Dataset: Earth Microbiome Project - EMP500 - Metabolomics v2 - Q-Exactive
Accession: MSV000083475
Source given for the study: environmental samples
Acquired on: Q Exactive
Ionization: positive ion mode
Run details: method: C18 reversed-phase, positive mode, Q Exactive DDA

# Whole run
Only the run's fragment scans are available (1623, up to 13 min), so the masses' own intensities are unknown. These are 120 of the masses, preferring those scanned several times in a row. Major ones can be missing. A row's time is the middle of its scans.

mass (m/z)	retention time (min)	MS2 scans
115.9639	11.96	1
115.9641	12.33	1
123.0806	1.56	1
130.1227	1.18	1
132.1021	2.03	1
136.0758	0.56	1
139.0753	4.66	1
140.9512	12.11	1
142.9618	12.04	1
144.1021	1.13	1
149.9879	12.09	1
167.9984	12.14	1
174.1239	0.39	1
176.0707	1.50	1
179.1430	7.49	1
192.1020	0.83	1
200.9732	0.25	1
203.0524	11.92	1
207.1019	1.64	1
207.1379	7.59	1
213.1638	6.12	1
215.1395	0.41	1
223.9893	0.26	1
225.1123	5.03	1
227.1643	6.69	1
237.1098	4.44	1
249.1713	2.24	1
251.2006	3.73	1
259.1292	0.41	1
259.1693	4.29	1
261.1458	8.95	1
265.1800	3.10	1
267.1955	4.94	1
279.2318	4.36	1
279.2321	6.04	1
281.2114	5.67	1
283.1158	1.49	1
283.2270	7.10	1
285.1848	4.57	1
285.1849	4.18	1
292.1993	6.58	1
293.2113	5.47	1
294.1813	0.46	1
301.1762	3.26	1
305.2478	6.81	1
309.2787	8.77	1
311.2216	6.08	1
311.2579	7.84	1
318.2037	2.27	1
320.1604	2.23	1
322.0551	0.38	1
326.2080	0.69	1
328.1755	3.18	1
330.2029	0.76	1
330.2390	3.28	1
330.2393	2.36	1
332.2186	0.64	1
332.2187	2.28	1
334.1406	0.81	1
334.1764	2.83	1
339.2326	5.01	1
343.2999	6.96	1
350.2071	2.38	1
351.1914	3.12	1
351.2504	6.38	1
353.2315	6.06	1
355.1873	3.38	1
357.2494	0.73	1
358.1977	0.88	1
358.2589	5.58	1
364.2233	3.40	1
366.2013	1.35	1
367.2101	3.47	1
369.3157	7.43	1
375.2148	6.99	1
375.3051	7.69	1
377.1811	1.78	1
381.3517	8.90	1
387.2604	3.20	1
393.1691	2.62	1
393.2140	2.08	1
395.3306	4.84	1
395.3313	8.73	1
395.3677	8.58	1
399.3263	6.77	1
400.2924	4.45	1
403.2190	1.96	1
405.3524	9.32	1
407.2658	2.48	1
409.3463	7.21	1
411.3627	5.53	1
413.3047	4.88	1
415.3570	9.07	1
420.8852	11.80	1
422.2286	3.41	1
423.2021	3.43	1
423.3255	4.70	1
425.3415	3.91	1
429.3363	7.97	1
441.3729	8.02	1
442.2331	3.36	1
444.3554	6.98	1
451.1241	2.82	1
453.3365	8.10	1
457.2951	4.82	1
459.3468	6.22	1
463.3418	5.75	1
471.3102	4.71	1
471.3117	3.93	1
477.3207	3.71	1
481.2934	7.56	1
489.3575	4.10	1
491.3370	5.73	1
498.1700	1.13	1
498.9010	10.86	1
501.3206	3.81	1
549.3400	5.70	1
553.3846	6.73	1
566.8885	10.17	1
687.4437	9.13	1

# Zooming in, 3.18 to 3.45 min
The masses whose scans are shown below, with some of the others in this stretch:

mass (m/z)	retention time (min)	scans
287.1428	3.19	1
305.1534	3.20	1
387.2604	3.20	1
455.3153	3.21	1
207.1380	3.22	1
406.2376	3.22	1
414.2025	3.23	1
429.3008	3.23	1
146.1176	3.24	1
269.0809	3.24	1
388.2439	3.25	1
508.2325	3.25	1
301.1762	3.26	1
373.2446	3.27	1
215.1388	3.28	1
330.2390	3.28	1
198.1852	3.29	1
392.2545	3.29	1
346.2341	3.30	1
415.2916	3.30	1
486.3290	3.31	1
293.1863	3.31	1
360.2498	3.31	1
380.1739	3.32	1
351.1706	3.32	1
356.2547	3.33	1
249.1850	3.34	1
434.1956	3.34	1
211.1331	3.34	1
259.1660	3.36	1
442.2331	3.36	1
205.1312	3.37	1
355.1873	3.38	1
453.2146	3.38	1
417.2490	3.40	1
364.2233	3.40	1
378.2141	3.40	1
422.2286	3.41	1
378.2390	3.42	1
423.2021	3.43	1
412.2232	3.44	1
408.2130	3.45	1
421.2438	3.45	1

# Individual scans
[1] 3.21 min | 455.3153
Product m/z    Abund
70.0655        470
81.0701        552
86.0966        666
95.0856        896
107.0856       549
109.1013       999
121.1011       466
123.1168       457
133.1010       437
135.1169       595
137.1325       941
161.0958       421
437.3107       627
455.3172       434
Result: By mass alone: 161.0958 C11H13O+, 137.1325 C10H17+, 123.1168 C9H15+, 109.1013 C8H13+, 107.0856 C8H11+, 95.0856 C7H11+, 86.0966 C5H12N+, 81.0701 C6H9+, 70.0655 C4H8N+. Commonly read as 86.0966 (leucine or isoleucine immonium), 70.0655 (proline immonium), though other structures fit.

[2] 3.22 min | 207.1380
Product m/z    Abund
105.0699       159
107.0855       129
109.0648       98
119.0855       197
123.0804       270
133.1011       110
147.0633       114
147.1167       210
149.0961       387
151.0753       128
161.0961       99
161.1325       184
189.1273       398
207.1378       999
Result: Ion formula C13H19O2+; adduct and structure open.
Chance of each structure for C13H18O2 [M+H]+:
4-Oxo-b-ionone, CC(=O)C=CC1=C(C)C(=O)CCC1(C)C, p=7%
3,5,5-trimethyl-4-[(E)-3-oxobut-1-enyl]cyclohex-2-en-1-one, CC(=O)C=CC1C(C)=CC(=O)CC1(C)C, p=5%
CC1=CCC2(O1)C(C)=CC(=O)CC2(C)C, p=5%
none of these, p=83%
Annotated peaks:
207.1378 C13H19O2+ (precursor)
189.1273 C13H17O+ (loss of H2O)
161.1325 C12H17+ (loss of CH2O2)
161.0961 C11H13O+ (loss of C2H6O)
151.0753 C9H11O2+ (loss of C4H8)
149.0961 C10H13O+ (loss of C3H6O)
123.0804 C8H11O+ (loss of C5H8O)
119.0855 C9H11+ (loss of C4H8O2)
109.0648 C7H9O+ (loss of C6H10O)
107.0855 C8H11+
105.0699 C8H9+

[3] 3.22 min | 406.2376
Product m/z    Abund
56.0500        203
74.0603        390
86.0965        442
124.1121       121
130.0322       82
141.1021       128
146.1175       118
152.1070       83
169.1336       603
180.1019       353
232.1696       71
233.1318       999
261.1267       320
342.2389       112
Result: Ion C18H36N3O5S+, likely [M+H]+ of C18H35N3O5S; structure open. Likely class: Polypeptides.
Annotated peaks:
342.2389 C17H32N3O4+ (loss of CH4OS)
261.1267 C11H21N2O3S+
233.1318 C10H21N2O2S+
232.1696 C15H22NO+
180.1019 C10H14NO2+
169.1336 C9H17N2O+
152.1070 C9H14NO+
146.1175 C7H16NO2+
141.1021 C7H13N2O+
130.0322 C5H8NOS+
124.1121 C8H14N+
86.0965 C5H12N+
74.0603 C3H8NO+
56.0500 C3H6N+

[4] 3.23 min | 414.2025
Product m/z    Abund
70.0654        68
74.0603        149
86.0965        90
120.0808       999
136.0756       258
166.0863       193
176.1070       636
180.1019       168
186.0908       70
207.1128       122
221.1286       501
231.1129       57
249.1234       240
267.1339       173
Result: [M+H]+ of C22H27N3O5; probably Phe-Thr-Phe, CC(O)C(NC(=O)C(N)Cc1ccccc1)C(=O)NC(Cc1ccccc1)C(=O)O or a near isomer. Likely class: Polypeptides.
Annotated peaks:
267.1339 C13H19N2O4+
249.1234 C13H17N2O3+
231.1129 C13H15N2O2+
221.1286 C12H17N2O2+
207.1128 C11H15N2O2+
186.0908 C12H12NO+
180.1019 C10H14NO2+
176.1070 C11H14NO+
166.0863 C9H12NO2+
136.0756 C8H10NO+
120.0808 C8H10N+
86.0965 C5H12N+
74.0603 C3H8NO+
70.0654 C4H8N+

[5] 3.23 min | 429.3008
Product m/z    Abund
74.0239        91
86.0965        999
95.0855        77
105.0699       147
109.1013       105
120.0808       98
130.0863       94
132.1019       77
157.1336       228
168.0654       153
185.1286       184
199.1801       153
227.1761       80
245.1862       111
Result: By mass alone: 168.0654 C8H10NO3+, 157.1336 C8H17N2O+, 132.1019 C6H14NO2+, 130.0863 C6H12NO2+, 120.0808 C8H10N+, 109.1013 C8H13+, 105.0699 C8H9+, 95.0855 C7H11+, 86.0965 C5H12N+, 74.0239 C2H4NO2+. Commonly read as 86.0965 (leucine or isoleucine immonium), though other structures fit.

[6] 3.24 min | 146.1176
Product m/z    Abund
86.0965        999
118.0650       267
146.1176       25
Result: Ion formula C7H16NO2+; adduct and structure open. Likely class: Carboxylic acids and derivatives.
Annotated peaks:
146.1176 C7H16NO2+ (precursor)
86.0965 C5H12N+ (loss of C2H4O2)

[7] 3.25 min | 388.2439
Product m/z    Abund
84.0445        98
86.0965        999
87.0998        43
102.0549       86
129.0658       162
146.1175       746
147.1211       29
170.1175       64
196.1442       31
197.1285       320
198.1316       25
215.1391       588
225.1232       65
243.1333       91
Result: Ion C18H34N3O6+, likely [M+H]+ of C18H33N3O6; structure open. Likely class: Polypeptides.
Annotated peaks:
243.1333 C11H19N2O4+
225.1232 C11H17N2O3+
215.1391 C10H19N2O3+
197.1285 C10H17N2O2+
170.1175 C9H16NO2+
146.1175 C7H16NO2+
129.0658 C5H9N2O2+
102.0549 C4H8NO2+
86.0965 C5H12N+
84.0445 C4H6NO+

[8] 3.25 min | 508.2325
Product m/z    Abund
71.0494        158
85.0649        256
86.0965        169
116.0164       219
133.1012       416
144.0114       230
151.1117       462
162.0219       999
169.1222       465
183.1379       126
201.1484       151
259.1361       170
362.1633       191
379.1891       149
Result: Ion formula probably C21H38N3O9S+. Likely class: Carboxylic acids and derivatives.
Annotated peaks:
379.1891 C16H31N2O6S+
362.1633 C16H28NO6S+
259.1361 C13H23O3S+
201.1484 C11H21O3+
183.1379 C11H19O2+
169.1222 C10H17O2+
162.0219 C5H8NO3S+
151.1117 C10H15O+
144.0114 C5H6NO2S+
116.0164 C4H6NOS+
86.0965 C5H12N+
85.0649 C5H9O+
71.0494 C4H7O+

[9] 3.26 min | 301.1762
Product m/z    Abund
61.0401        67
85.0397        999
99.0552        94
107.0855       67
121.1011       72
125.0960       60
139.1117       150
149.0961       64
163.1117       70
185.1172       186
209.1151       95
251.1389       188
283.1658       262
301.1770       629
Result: Level 4: C14H25N2O5+.
Annotated peaks:
301.1770 C14H25N2O5+ (precursor)
283.1658 C14H23N2O4+ (loss of H2O)
251.1389 C13H19N2O3+
185.1172 C10H17O3+
163.1117 C11H15O+
149.0961 C10H13O+
139.1117 C9H15O+
125.0960 C8H13O+
107.0855 C8H11+
99.0552 C4H7N2O+
85.0397 C3H5N2O+

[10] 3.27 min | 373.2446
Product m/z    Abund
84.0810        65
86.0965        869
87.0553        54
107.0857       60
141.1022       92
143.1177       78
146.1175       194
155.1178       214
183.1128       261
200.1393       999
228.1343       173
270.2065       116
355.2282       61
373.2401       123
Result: Ion C17H33N4O5+, likely [M+H]+ of C17H32N4O5; structure open. Likely class: Polypeptides.
Annotated peaks:
270.2065 C15H28NO3+
228.1343 C10H18N3O3+
200.1393 C9H18N3O2+
183.1128 C9H15N2O2+
155.1178 C8H15N2O+
146.1175 C7H16NO2+
143.1177 C7H15N2O+
141.1022 C7H13N2O+
107.0857 C8H11+
87.0553 C3H7N2O+
86.0965 C5H12N+
84.0810 C5H10N+

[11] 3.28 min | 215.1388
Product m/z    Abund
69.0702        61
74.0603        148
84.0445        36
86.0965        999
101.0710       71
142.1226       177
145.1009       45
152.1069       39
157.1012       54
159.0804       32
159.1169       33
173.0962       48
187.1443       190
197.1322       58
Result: Ion formula C10H19N2O3+; adduct and structure open. Likely class: Carboxylic acids and derivatives.
Chance of each structure for C10H18N2O3 [M+H]+:
3-butan-2-yl-6-(1-hydroxyethyl)piperazine-2,5-dione, CCC(C)C1NC(=O)C(C(C)O)NC1=O (in silico), p=12%
CC(C)CC1NC(=O)C(C(C)O)NC1=O, p=4%
none of these, p=84%
Annotated peaks:
187.1443 C9H19N2O2+ (loss of CO)
142.1226 C8H16NO+ (loss of C2H3NO2)
101.0710 C4H9N2O+
86.0965 C5H12N+
74.0603 C3H8NO+
69.0702 C5H9+

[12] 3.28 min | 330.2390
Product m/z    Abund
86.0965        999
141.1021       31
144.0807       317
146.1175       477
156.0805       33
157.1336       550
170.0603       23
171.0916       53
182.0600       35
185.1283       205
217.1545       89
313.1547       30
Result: Ion C16H32N3O4+, likely [M+H]+ of C16H31N3O4; structure open. Likely class: Polypeptides.
Annotated peaks:
217.1545 C10H21N2O3+
185.1283 C9H17N2O2+
171.0916 C11H11N2+
157.1336 C8H17N2O+
146.1175 C7H16NO2+
144.0807 C10H10N+
86.0965 C5H12N+

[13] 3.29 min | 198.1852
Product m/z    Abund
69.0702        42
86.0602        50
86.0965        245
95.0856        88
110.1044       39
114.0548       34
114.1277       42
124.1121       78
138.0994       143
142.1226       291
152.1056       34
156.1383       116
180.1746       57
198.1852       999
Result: Ion formula probably C12H24NO+.
Annotated peaks:
198.1852 C12H24NO+ (precursor)
180.1746 C12H22N+ (loss of H2O)
156.1383 C9H18NO+ (loss of C3H6)
142.1226 C8H16NO+ (loss of C4H8)
124.1121 C8H14N+ (loss of C4H10O)
114.1277 C7H16N+ (loss of C5H8O)
95.0856 C7H11+
86.0965 C5H12N+
86.0602 C4H8NO+
69.0702 C5H9+

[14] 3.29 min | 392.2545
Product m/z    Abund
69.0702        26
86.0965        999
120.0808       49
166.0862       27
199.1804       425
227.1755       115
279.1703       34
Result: Tentatively Leu-Leu-Phe, CC(C)CC(N)C(=O)NC(CC(C)C)C(=O)NC(Cc1ccccc1)C(=O)O or a related isomer (C21H33N3O4, [M+H]+). Likely class: Polypeptides.
Chance of each structure for C21H33N3O4 [M+H]+:
Leu-Leu-Phe, CC(C)CC(N)C(=O)NC(CC(C)C)C(=O)NC(Cc1ccccc1)C(=O)O, p=21%
Ile-Leu-Phe, CCC(C)C(N)C(=O)NC(CC(C)C)C(=O)NC(Cc1ccccc1)C(=O)O, p=5%
Leu-Ile-Phe, CCC(C)C(NC(=O)C(N)CC(C)C)C(=O)NC(Cc1ccccc1)C(=O)O, p=5%
Ile-Ile-Phe, CCC(C)C(N)C(=O)NC(C(=O)NC(Cc1ccccc1)C(=O)O)C(C)CC, p=4%
none of these, p=65%
Annotated peaks:
227.1755 C12H23N2O2+
199.1804 C11H23N2O+
120.0808 C8H10N+
86.0965 C5H12N+

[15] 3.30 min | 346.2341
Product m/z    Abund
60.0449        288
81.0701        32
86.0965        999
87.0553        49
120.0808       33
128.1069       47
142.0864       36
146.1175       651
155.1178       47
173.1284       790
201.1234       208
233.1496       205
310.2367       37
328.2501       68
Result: Ion C16H32N3O5+, likely [M+H]+ of C16H31N3O5; structure open.
Annotated peaks:
233.1496 C10H21N2O4+
201.1234 C9H17N2O3+
173.1284 C8H17N2O2+
155.1178 C8H15N2O+
146.1175 C7H16NO2+
128.1069 C7H14NO+
87.0553 C3H7N2O+
86.0965 C5H12N+
60.0449 C2H6NO+

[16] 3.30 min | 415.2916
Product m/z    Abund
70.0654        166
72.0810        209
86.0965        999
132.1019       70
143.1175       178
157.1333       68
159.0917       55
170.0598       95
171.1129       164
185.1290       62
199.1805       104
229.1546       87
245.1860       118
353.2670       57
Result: Ion C20H39N4O5+, likely [M+H]+ of C20H38N4O5; structure open.
Annotated peaks:
245.1860 C12H25N2O3+
229.1546 C11H21N2O3+
199.1805 C11H23N2O+
185.1290 C9H17N2O2+
171.1129 C8H15N2O2+
170.0598 C11H8NO+
159.0917 C10H11N2+
157.1333 C8H17N2O+
143.1175 C7H15N2O+
132.1019 C6H14NO2+
86.0965 C5H12N+
72.0810 C4H10N+
70.0654 C4H8N+

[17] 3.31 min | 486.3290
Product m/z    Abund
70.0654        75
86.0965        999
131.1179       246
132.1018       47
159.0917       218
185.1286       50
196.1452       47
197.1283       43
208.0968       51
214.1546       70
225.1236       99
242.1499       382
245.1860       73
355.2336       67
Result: Ion C23H44N5O6+, likely [M+H]+ of C23H43N5O6; structure open.
Annotated peaks:
355.2336 C17H31N4O4+
245.1860 C12H25N2O3+
242.1499 C11H20N3O3+
225.1236 C11H17N2O3+
214.1546 C10H20N3O2+
208.0968 C11H14NO3+
197.1283 C10H17N2O2+
196.1452 C10H18N3O+
185.1286 C9H17N2O2+
159.0917 C10H11N2+
132.1018 C6H14NO2+
131.1179 C6H15N2O+
86.0965 C5H12N+
70.0654 C4H8N+

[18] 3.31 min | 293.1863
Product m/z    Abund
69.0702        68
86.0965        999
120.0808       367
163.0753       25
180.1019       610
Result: [M+H]+ of C16H24N2O3; probably COC(=O)C(Cc1ccccc1)NC(=O)C(N)CC(C)C or a near isomer. Likely class: Carboxylic acids and derivatives.
Annotated peaks:
180.1019 C10H14NO2+
120.0808 C8H10N+
86.0965 C5H12N+
69.0702 C5H9+

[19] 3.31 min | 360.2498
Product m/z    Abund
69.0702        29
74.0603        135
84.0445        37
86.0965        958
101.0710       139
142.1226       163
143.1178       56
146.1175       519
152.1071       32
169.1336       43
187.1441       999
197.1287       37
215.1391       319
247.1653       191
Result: Ion C17H34N3O5+, likely [M+H]+ of C17H33N3O5; structure open. Likely class: Polypeptides.
Annotated peaks:
247.1653 C11H23N2O4+
215.1391 C10H19N2O3+
187.1441 C9H19N2O2+
169.1336 C9H17N2O+
146.1175 C7H16NO2+
143.1178 C7H15N2O+
142.1226 C8H16NO+
101.0710 C4H9N2O+
86.0965 C5H12N+
74.0603 C3H8NO+

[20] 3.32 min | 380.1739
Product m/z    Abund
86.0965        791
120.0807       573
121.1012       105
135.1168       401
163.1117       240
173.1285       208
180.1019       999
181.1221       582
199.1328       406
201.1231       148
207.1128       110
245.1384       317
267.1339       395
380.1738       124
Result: By mass alone: 173.1285 C8H17N2O2+, 163.1117 C11H15O+, 120.0807 C8H10N+, 86.0965 C5H12N+. Commonly read as 120.0807 (phenylalanine immonium), 86.0965 (leucine or isoleucine immonium), though other structures fit.

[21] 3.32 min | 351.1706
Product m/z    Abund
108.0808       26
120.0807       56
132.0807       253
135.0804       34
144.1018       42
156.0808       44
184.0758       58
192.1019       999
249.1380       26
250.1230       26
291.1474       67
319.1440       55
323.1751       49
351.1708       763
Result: Ion C21H23N2O3+, likely [M+H]+ of C21H22N2O3; structure open.
Annotated peaks:
351.1708 C21H23N2O3+ (precursor)
323.1751 C20H23N2O2+ (loss of CO)
319.1440 C20H19N2O2+ (loss of CH4O)
192.1019 C11H14NO2+
184.0758 C12H10NO+
156.0808 C11H10N+
144.1018 C7H14NO2+
132.0807 C9H10N+
120.0807 C8H10N+

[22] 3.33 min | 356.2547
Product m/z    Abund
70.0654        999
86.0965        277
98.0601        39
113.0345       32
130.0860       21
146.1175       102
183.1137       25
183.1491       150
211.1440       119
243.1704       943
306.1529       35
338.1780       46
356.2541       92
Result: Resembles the [M+H]+ spectrum of diprotin A (CCC(C)C(N)C(=O)N1CCCC1C(=O)NC(C(=O)O)C(C)CC, m/z 342.2387); the precursor differs by +CH2. 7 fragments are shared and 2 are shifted. That gives C18H33N3O4 ([M+H]+). Suggests one more CH2 (methylated form or homolog).
Annotated peaks:
356.2541 C18H34N3O4+ (precursor)
243.1704 C12H23N2O3+
211.1440 C11H19N2O2+
183.1491 C10H19N2O+
146.1175 C7H16NO2+
130.0860 C6H12NO2+
98.0601 C5H8NO+
86.0965 C5H12N+
70.0654 C4H8N+

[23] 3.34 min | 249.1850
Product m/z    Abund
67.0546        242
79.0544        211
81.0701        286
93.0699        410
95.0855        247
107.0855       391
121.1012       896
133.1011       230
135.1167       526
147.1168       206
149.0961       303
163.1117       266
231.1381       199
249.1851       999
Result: Ion formula C16H25O2+; adduct and structure open.
Annotated peaks:
249.1851 C16H25O2+ (precursor)
163.1117 C11H15O+ (loss of C5H10O)
149.0961 C10H13O+
107.0855 C8H11+
95.0855 C7H11+
93.0699 C7H9+
81.0701 C6H9+
79.0544 C6H7+
67.0546 C5H7+

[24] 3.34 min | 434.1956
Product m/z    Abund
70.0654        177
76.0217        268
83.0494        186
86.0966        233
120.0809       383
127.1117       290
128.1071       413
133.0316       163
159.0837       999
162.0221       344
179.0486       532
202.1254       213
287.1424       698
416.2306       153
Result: Ion C18H32N3O7S+, likely [M+H]+ of C18H31N3O7S; structure open. Likely class: Carboxylic acids and derivatives.
Chance of each structure for C18H31N3O7S [M+H]+:
CCCCCC(=O)CCSCC(NC(=O)CCC(N)C(=O)O)C(=O)NCC(=O)O (in silico), p=22%
none of these, p=78%
Annotated peaks:
287.1424 C13H23N2O3S+
202.1254 C10H20NOS+
162.0221 C5H8NO3S+
159.0837 C8H15OS+
133.0316 C5H9O2S+
128.1071 C7H14NO+
127.1117 C8H15O+
120.0809 C8H10N+
86.0966 C5H12N+
83.0494 C5H7O+
76.0217 C2H6NS+
70.0654 C4H8N+

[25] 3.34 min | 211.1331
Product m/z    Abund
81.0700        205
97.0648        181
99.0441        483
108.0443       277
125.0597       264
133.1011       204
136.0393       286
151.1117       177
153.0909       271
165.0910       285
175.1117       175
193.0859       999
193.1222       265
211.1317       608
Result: Ion C12H19O3+, likely [M+H]+ of C12H18O3; structure open.
Annotated peaks:
211.1317 C12H19O3+ (precursor)
193.1222 C12H17O2+ (loss of H2O)
175.1117 C12H15O+ (loss of 2 H2O)
165.0910 C10H13O2+ (loss of C2H6O)
153.0909 C9H13O2+ (loss of C3H6O)
151.1117 C10H15O+ (loss of C2H4O2)
125.0597 C7H9O2+ (loss of C5H10O)
99.0441 C5H7O2+
97.0648 C6H9O+
81.0700 C6H9+

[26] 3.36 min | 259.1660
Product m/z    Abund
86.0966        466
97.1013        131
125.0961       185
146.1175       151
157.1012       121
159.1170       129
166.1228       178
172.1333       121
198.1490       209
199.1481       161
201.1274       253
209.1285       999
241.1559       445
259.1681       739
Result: Mass differences fit H2O to 241.1559. By mass alone: 172.1333 C9H18NO2+, 166.1228 C10H16NO+, 146.1175 C7H16NO2+, 125.0961 C8H13O+, 97.1013 C7H13+, 86.0966 C5H12N+. Commonly read as 86.0966 (leucine or isoleucine immonium), though other structures fit.

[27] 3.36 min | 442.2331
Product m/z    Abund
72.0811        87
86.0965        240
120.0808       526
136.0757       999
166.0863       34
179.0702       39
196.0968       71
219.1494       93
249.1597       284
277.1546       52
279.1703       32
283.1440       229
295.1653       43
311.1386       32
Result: Ion C24H32N3O5+, likely [M+H]+ of C24H31N3O5; structure open. Likely class: Carboxylic acids and derivatives.
Chance of each structure for C24H31N3O5 [M+H]+:
Tyr-Leu-Phe, CC(C)CC(NC(=O)C(N)Cc1ccc(O)cc1)C(=O)NC(Cc1ccccc1)C(=O)O, p=6%
Tyr-Phe-Leu, CC(C)CC(NC(=O)C(Cc1ccccc1)NC(=O)C(N)Cc1ccc(O)cc1)C(=O)O, p=5%
Tyr-Phe-Ile, CCC(C)C(NC(=O)C(Cc1ccccc1)NC(=O)C(N)Cc1ccc(O)cc1)C(=O)O, p=4%
none of these, p=85%
Annotated peaks:
295.1653 C15H23N2O4+
283.1440 C17H19N2O2+
277.1546 C15H21N2O3+
249.1597 C14H21N2O2+
219.1494 C13H19N2O+
196.0968 C10H14NO3+
136.0757 C8H10NO+
120.0808 C8H10N+
86.0965 C5H12N+
72.0811 C4H10N+

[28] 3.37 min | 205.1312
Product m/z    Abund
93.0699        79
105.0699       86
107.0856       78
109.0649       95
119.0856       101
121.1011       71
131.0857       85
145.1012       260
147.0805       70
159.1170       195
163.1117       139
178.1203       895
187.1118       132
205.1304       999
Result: Ion formula probably C10H18N2NaO+. A better scan would help confirm this.
Annotated peaks:
205.1304 C10H18N2NaO+ (precursor)
178.1203 C9H17NNaO+ (loss of HCN)
119.0856 C9H11+
109.0649 C7H9O+ (loss of C3H9N2Na)
107.0856 C8H11+ (loss of C2H7N2NaO)
105.0699 C8H9+
93.0699 C7H9+

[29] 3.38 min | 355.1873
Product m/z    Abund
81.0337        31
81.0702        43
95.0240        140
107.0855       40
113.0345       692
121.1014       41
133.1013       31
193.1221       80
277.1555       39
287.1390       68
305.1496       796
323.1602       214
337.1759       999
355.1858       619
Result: Mass differences fit H2O to 337.1759, CH4O to 323.1602. Ranked ion formulas (unconfirmed): C17H27N2O6+, score 0.87. The first would be C17H26N2O6 as [M+H]+. Assuming C17H27N2O6+: peaks explained: 337.1759 C17H25N2O5+, 323.1602 C16H23N2O5+, 305.1496 C16H21N2O4+, 287.1390 C16H19N2O3+, 193.1221 C12H17O2+, 113.0345 C4H5N2O2+, 107.0855 C8H11+, 95.0240 C4H3N2O+, 81.0702 C6H9+.

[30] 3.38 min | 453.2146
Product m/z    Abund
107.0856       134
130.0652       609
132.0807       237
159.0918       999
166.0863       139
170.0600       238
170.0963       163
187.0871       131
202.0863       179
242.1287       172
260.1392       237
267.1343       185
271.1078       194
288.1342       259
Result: [M+H]+ of C24H28N4O5; probably CC(O)C(NC(=O)C(N)Cc1c[nH]c2ccccc12)C(=O)NC(Cc1ccccc1)C(=O)O or a near isomer. Likely class: Polypeptides.
Annotated peaks:
288.1342 C15H18N3O3+
271.1078 C15H15N2O3+
267.1343 C13H19N2O4+
260.1392 C14H18N3O2+
242.1287 C14H16N3O+
202.0863 C12H12NO2+
187.0871 C11H11N2O+
170.0963 C12H12N+
170.0600 C11H8NO+
166.0863 C9H12NO2+
159.0918 C10H11N2+
132.0807 C9H10N+
130.0652 C9H8N+
107.0856 C8H11+

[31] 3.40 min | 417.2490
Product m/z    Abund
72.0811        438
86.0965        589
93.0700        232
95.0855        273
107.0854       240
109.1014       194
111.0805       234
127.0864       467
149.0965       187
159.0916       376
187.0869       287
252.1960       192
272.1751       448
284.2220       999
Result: Ion C22H33N4O4+, likely [M+H]+ of C22H32N4O4; structure open. A better scan would help confirm this.
Chance of each structure for C22H32N4O4 [M+H]+:
CC(C)CC(NC(=O)C(N)C(C)C)C(=O)NC(Cc1c[nH]c2ccccc12)C(=O)O, p=10%
CCC(C)C(NC(=O)C(N)C(C)C)C(=O)NC(Cc1c[nH]c2ccccc12)C(=O)O, p=3%
none of these, p=87%
Annotated peaks:
284.2220 C16H30NO3+
272.1751 C16H22N3O+
252.1960 C15H26NO2+
187.0869 C11H11N2O+
159.0916 C10H11N2+
149.0965 C10H13O+
127.0864 C6H11N2O+
111.0805 C7H11O+
109.1014 C8H13+
107.0854 C8H11+
95.0855 C7H11+
93.0700 C7H9+
86.0965 C5H12N+
72.0811 C4H10N+

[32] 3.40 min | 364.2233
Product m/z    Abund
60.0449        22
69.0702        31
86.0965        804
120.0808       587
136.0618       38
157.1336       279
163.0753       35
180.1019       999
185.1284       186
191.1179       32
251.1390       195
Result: Ion C19H30N3O4+, likely [M+H]+ of C19H29N3O4; structure open.
Chance of each structure for C19H29N3O4 [M+H]+:
COC(=O)C(Cc1ccccc1)NC(=O)C(C)NC(=O)C(N)CC(C)C (in silico), p=14%
COC(=O)C(Cc1ccccc1)NC(=O)C(CC(C)C)NC(=O)C(C)N (in silico), p=4%
none of these, p=82%
Annotated peaks:
251.1390 C13H19N2O3+
185.1284 C9H17N2O2+
180.1019 C10H14NO2+
157.1336 C8H17N2O+
120.0808 C8H10N+
86.0965 C5H12N+

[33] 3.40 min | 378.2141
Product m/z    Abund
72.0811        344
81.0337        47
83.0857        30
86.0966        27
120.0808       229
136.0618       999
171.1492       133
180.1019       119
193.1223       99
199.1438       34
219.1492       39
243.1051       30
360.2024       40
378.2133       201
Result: Ranked ion formulas (unconfirmed): C18H28N5O4+, score 0.89. The first would be C18H27N5O4 as [M+H]+. Assuming C18H28N5O4+: assigned product ions: 193.1223 C12H17O2+, 180.1019 C10H14NO2+, 171.1492 C9H19N2O+, 136.0618 C5H6N5+, 120.0808 C8H10N+, 81.0337 C5H5O+, 72.0811 C4H10N+.

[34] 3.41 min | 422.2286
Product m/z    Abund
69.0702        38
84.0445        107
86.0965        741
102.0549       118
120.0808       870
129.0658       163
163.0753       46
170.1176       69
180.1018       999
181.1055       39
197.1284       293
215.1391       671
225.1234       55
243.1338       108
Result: Ion C21H32N3O6+, likely [M+H]+ of C21H31N3O6; structure open. Likely class: Polypeptides.
Annotated peaks:
243.1338 C11H19N2O4+
225.1234 C11H17N2O3+
215.1391 C10H19N2O3+
197.1284 C10H17N2O2+
180.1018 C10H14NO2+
170.1176 C9H16NO2+
163.0753 C10H11O2+
129.0658 C5H9N2O2+
120.0808 C8H10N+
102.0549 C4H8NO2+
86.0965 C5H12N+
84.0445 C4H6NO+

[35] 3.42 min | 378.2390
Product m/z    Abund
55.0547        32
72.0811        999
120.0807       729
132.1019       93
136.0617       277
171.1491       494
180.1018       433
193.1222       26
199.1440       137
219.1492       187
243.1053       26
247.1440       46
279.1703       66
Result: Ion C20H32N3O4+, likely [M+H]+ of C20H31N3O4; structure open. Likely class: Polypeptides.
Chance of each structure for C20H31N3O4 [M+H]+:
COC(=O)C(Cc1ccccc1)NC(=O)C(NC(=O)C(N)C(C)C)C(C)C (in silico), p=22%
none of these, p=78%
Annotated peaks:
279.1703 C15H23N2O3+ (loss of C5H9NO)
247.1440 C14H19N2O2+
219.1492 C13H19N2O+
199.1440 C10H19N2O2+
180.1018 C10H14NO2+
171.1491 C9H19N2O+
132.1019 C6H14NO2+
120.0807 C8H10N+
72.0811 C4H10N+

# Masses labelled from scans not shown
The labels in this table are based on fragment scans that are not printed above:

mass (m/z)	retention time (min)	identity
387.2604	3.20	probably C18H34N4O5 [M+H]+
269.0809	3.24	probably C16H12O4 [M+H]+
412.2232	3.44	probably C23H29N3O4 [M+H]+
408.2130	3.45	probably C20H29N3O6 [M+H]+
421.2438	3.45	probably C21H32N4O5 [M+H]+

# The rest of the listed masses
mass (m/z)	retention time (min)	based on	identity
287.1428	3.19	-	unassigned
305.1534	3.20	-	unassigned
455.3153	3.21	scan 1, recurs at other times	unassigned (perhaps background, or a peak's tail)
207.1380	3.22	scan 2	C13H19O2+
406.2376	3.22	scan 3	probably C18H35N3O5S [M+H]+
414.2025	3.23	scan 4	likely Phe-Thr-Phe or an isomer, C22H27N3O5 [M+H]+
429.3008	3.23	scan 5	unassigned
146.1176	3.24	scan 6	C7H16NO2+
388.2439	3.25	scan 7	probably C18H33N3O6 [M+H]+
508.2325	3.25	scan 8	tentatively C21H38N3O9S+
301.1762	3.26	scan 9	C14H25N2O5+
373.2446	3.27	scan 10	probably C17H32N4O5 [M+H]+
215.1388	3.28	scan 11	C10H19N2O3+
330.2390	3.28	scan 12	probably C16H31N3O4 [M+H]+
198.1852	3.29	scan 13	tentatively C12H24NO+
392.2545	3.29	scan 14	tentatively Leu-Leu-Phe or an isomer, C21H33N3O4 [M+H]+
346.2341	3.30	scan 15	probably C16H31N3O5 [M+H]+
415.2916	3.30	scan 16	probably C20H38N4O5 [M+H]+
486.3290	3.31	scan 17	probably C23H43N5O6 [M+H]+
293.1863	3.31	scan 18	likely COC(=O)C(Cc1ccccc1)NC(=O)C(N)CC(C)C or an isomer, C16H24N2O3 [M+H]+
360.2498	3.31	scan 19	probably C17H33N3O5 [M+H]+
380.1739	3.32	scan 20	unassigned
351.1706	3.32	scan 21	probably C21H22N2O3 [M+H]+
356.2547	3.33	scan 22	probably C18H33N3O4 [M+H]+
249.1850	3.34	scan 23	C16H25O2+
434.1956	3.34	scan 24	probably C18H31N3O7S [M+H]+
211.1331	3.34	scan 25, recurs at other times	probably C12H18O3 [M+H]+ (perhaps background, or a peak's tail)
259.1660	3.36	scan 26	unassigned
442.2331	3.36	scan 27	probably C24H31N3O5 [M+H]+
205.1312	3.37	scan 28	tentatively C10H18N2NaO+
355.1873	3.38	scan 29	unassigned
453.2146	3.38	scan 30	likely CC(O)C(NC(=O)C(N)Cc1c[nH]c2ccccc12)C(=O)NC(Cc1ccccc1)C(=O)O or an isomer, C24H28N4O5 [M+H]+
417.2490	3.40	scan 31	probably C22H32N4O4 [M+H]+
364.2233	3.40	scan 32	probably C19H29N3O4 [M+H]+
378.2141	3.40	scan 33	unassigned
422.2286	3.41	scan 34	probably C21H31N3O6 [M+H]+
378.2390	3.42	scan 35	probably C20H31N3O4 [M+H]+
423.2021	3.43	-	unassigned